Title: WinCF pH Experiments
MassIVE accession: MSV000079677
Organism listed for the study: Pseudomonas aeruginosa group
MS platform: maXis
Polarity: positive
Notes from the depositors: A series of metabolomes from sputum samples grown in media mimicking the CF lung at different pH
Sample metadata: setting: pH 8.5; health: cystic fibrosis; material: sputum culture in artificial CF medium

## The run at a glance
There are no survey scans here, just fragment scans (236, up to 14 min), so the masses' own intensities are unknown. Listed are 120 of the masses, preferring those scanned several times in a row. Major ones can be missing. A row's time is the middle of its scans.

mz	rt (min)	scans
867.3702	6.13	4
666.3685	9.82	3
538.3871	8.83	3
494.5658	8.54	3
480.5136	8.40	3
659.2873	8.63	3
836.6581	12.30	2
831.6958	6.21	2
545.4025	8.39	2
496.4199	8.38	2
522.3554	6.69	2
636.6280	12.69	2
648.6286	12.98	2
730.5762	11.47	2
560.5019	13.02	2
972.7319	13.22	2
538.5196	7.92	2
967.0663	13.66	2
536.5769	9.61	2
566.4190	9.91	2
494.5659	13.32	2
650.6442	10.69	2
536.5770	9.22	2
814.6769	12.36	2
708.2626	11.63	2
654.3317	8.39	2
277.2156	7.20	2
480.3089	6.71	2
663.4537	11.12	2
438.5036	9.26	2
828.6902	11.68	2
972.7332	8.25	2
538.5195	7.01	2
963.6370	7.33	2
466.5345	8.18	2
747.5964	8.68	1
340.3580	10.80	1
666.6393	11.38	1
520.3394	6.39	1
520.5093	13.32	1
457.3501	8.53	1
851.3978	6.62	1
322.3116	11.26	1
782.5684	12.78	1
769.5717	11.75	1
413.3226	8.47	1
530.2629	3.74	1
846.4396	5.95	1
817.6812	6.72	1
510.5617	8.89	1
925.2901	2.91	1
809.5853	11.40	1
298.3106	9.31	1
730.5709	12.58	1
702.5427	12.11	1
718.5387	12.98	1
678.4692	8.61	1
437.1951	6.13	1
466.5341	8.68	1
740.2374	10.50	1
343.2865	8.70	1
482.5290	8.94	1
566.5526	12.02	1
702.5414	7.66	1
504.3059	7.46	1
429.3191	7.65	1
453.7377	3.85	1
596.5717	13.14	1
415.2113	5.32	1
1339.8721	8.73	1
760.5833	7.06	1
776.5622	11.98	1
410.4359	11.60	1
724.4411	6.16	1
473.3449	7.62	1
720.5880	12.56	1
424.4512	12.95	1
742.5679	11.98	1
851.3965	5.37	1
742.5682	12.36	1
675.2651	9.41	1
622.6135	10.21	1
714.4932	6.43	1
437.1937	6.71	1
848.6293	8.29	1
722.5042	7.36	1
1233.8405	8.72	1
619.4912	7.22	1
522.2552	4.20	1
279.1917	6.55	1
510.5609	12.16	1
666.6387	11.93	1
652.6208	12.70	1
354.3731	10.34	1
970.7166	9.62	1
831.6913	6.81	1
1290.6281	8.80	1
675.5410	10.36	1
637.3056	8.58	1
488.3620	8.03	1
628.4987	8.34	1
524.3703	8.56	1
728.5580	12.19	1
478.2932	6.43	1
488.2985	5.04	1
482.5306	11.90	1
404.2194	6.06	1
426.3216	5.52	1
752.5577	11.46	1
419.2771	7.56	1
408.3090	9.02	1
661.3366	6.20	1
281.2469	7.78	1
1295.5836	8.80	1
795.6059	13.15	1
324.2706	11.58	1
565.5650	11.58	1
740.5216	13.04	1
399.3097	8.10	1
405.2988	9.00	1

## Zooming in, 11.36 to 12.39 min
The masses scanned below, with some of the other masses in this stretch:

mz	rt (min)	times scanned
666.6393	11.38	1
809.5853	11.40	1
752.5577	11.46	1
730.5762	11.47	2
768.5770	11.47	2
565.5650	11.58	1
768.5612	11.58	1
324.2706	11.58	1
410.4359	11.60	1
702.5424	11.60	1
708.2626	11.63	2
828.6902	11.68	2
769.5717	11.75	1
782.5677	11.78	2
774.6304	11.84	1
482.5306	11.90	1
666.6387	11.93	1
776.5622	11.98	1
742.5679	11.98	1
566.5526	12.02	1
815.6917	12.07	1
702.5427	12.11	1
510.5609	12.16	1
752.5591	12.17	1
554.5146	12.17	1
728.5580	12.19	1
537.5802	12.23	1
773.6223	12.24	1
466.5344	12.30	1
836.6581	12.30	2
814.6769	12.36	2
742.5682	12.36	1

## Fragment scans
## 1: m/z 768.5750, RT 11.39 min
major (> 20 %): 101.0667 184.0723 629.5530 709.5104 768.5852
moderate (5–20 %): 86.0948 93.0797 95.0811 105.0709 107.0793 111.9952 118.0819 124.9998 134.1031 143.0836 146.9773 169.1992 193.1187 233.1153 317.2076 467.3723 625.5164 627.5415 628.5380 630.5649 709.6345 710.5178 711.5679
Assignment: Ion formula probably C40H83NO10P+. Estimated probability 0.57.
Peak assignments:
  630.5649 C37H76NO6+
  628.5380 C37H75NO4P+
  625.5164 C34H74O7P+
  124.9998 C2H6O4P+

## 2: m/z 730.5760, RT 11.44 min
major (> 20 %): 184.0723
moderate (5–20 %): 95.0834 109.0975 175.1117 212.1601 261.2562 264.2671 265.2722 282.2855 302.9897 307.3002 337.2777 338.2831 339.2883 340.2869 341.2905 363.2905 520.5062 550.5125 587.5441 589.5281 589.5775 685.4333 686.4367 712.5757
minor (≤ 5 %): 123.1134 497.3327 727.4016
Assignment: Ion formula probably C41H81NO7P+. Estimated probability 0.79. Likely class: Glycerophospholipids.
Peak assignments:
  589.5281 C35H74O4P+
  520.5062 C34H66NO2+
  363.2905 C23H39O3+
  339.2883 C21H39O3+
  337.2777 C24H35N+•
  307.3002 C21H39O+
  264.2671 C18H34N+
  261.2562 C19H33+
  175.1117 C12H15O+

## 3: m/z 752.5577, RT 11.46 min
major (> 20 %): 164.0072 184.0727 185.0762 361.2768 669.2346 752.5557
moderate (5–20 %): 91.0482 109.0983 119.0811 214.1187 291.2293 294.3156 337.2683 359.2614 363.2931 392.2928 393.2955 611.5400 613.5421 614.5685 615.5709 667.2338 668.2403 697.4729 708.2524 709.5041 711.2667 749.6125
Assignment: Ion formula probably C41H80NNaO7P+. Estimated probability 0.76. Likely class: Glycerophospholipids. Another ion of the same compound would help confirm this.
Peak assignments:
  752.5557 precursor
  393.2955 C22H42NaO4+
  363.2931 C26H37N+•
  361.2768 C26H35N+•
  359.2614 C26H33N+•
  294.3156 C20H40N+
  291.2293 C17H32NaO2+
  164.0072 C2H8NNaO4P+

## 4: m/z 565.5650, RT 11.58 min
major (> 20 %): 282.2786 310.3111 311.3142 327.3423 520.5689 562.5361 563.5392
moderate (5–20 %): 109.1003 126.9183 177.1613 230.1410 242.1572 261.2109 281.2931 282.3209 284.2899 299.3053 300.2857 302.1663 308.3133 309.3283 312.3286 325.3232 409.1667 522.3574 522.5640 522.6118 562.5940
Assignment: Ion formula probably C36H73N2O2+. This scan alone may not settle the call.

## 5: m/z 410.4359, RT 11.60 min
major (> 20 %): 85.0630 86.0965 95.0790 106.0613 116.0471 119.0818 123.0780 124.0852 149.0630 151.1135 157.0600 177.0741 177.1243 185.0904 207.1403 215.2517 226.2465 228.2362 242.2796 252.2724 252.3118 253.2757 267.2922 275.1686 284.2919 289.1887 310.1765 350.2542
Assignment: Ion formula probably C27H56NO+. Some main peaks are unassigned, so the spectrum may be mixed.

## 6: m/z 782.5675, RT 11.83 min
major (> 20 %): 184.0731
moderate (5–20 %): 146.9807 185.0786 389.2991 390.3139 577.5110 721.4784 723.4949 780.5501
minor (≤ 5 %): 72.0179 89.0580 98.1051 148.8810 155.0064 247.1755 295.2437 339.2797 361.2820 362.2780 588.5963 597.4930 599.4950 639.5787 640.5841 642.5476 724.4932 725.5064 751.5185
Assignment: Ion C44H81NO8P+, likely [M+H]+ of C44H80NO8P; structure open. Estimated probability 0.89. Likely class: Glycerophospholipids.
Peak assignments:
  725.5064 C41H74O8P+ loss of C3H7N
  724.4932 C40H71NO8P+ loss of C4H10
  723.4949 C41H72O8P+ loss of C3H9N
  640.5841 C39H78NO5+

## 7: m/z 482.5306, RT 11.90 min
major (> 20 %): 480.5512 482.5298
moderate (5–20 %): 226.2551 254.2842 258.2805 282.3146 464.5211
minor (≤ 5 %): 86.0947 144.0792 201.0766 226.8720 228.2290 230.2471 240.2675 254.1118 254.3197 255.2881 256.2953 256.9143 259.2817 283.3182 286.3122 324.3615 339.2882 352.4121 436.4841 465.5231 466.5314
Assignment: Ion formula C32H68NO+; adduct and structure open. This scan alone may not settle the call.

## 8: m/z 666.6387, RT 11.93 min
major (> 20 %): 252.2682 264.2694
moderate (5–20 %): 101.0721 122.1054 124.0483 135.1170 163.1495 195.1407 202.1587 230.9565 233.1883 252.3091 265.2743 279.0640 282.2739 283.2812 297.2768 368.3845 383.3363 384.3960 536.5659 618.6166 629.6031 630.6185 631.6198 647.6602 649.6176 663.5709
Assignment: Ion C42H84NO4+, likely [M+H]+ of C42H83NO4; structure open. This scan alone may not settle the call. Estimated probability 0.76.
Peak assignments:
  630.6185 C42H80NO2+ loss of 2 H2O
  618.6166 C41H80NO2+ loss of CH4O2
  297.2768 C19H37O2+
  264.2694 C18H34N+
  252.2682 C17H34N+
  233.1883 C16H25O+
  202.1587 C14H20N+
  135.1170 C10H15+

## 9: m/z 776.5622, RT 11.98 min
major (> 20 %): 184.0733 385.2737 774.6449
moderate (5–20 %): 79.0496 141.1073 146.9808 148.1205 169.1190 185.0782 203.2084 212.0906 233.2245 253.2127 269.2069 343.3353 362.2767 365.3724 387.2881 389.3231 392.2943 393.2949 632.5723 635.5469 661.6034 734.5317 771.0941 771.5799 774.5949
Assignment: Ion formula probably C45H79NO7P+. Estimated probability 0.57.
Peak assignments:
  387.2881 C25H39O3+
  385.2737 C25H37O3+
  343.3353 C25H43+
  212.0906 C10H14NO4+

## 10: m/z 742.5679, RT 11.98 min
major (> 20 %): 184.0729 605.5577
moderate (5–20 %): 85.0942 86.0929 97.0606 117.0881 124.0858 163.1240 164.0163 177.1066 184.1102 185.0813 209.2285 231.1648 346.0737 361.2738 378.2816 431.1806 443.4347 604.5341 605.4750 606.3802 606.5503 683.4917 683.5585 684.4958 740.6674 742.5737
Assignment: Ion formula probably C40H82NNaO7P+. Another ion of the same compound would help confirm this. Estimated probability 0.61.
Peak assignments:
  742.5737 precursor
  684.4958 C36H72NNaO7P+ loss of C4H10
  361.2738 C23H37O3+
  185.0813 C9H13O4+

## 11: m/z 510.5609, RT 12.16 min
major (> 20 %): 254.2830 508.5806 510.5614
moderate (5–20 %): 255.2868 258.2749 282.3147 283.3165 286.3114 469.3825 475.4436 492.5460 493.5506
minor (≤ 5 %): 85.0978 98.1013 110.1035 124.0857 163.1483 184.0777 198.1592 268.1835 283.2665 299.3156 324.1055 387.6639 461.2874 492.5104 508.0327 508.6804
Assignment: Ion formula probably C34H72NO+.

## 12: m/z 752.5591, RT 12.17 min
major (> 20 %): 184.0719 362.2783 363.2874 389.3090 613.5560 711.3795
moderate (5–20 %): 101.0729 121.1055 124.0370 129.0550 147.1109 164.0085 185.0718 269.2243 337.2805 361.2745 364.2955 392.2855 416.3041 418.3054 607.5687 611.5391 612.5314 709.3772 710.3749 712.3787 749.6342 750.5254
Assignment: Ion formula probably C43H79NO7P+. Estimated probability 0.57. Likely class: Glycerophospholipids.
Peak assignments:
  613.5560 C41H73O3+
  611.5391 C41H71O3+
  418.3054 C22H45NO4P+
  389.3090 C28H39N+•
  364.2955 C19H43NO3P+
  363.2874 C23H39O3+
  361.2745 C23H37O3+
  269.2243 C20H29+
  129.0550 C6H9O3+

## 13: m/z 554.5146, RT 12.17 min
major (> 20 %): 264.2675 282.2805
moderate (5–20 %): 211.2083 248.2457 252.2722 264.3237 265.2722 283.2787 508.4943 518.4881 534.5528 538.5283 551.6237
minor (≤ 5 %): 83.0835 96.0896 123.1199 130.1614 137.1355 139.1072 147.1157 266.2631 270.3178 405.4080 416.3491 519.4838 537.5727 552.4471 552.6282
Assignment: Probably Cer 34:1;O3, C34H67NO4, as [M+H]+. Estimated probability 0.74.
Peak assignments:
  405.4080 C28H53O+
  282.2805 C18H36NO+
  264.2675 C18H34N+
  147.1157 C11H15+

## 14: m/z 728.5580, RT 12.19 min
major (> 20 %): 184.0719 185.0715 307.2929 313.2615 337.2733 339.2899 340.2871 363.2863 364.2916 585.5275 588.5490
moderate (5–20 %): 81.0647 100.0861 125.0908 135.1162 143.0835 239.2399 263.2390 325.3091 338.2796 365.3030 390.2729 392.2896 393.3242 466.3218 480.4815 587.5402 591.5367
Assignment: Ion formula probably C41H79NO7P+. Estimated probability 0.64. Likely class: Glycerophospholipids.
Peak assignments:
  591.5367 C38H71O4+
  588.5490 C35H75NO3P+
  587.5402 C39H71O3+
  466.3218 C27H47O4P+•
  393.3242 C24H43NO3+•
  392.2896 C20H43NO4P+
  365.3030 C23H41O3+
  339.2899 C21H39O3+
  338.2796 C17H41NO3P+
  337.2733 C21H37O3+
  325.3091 C21H41O2+
  135.1162 C10H15+

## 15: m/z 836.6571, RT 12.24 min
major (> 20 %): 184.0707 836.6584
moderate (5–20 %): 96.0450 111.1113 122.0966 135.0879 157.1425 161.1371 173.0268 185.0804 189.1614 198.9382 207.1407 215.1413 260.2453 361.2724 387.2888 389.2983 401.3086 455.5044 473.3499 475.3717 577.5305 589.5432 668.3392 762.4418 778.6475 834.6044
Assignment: Ion formula probably C49H91NO7P+. This scan alone may not settle the call.

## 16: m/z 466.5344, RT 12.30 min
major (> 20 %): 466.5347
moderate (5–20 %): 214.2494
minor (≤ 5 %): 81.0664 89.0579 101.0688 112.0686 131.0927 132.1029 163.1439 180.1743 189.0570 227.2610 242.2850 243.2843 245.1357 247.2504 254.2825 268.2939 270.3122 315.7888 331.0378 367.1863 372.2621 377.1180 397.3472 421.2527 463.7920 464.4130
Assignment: Ion formula probably C32H68N+.

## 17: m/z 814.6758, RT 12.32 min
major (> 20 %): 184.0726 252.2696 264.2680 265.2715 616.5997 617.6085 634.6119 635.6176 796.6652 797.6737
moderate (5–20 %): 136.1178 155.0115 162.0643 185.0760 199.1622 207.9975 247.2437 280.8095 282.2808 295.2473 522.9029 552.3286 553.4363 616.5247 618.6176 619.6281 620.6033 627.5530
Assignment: Mass differences fit H2O to 796.6652, C6H12O6 to 634.6119. No confident formula. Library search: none.

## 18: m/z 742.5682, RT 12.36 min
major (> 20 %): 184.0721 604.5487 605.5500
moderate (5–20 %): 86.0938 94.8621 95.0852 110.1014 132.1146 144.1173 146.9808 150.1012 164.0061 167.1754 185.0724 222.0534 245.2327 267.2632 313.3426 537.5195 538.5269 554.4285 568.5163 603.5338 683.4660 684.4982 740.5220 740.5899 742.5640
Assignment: Ion formula probably C40H82NNaO7P+. Another ion of the same compound would help confirm this. Estimated probability 0.63.
Peak assignments:
  742.5640 precursor
  554.4285 C30H62NNaO4P+
  146.9808 C2H5NaO4P+
  95.0852 C7H11+

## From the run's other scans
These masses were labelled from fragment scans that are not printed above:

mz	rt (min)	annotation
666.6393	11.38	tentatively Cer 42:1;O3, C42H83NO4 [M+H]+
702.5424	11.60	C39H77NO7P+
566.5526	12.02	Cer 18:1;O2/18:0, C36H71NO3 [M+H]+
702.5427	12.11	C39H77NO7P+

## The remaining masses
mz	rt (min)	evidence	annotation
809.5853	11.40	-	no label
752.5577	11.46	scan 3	tentatively C41H80NNaO7P+
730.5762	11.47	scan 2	tentatively C41H81NO7P+
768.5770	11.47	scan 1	tentatively C40H83NO10P+
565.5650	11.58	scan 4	tentatively C36H73N2O2+
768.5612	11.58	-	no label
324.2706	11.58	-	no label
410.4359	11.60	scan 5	tentatively C27H56NO+ (the spectrum may be mixed)
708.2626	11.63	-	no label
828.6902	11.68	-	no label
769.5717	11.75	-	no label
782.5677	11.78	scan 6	probably C44H80NO8P [M+H]+
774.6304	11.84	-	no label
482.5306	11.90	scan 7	probably C32H68NO+
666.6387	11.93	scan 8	probably C42H83NO4 [M+H]+
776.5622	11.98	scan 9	tentatively C45H79NO7P+
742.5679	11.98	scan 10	tentatively C40H82NNaO7P+
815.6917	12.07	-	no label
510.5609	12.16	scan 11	tentatively C34H72NO+
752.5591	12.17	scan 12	tentatively C43H79NO7P+
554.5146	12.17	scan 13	likely Cer 34:1;O3, C34H67NO4 [M+H]+
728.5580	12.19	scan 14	tentatively C41H79NO7P+
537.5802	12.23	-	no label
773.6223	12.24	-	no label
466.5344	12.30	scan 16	tentatively C32H68N+
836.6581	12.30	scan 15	tentatively C49H91NO7P+
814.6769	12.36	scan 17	no label
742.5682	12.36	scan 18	tentatively C40H82NNaO7P+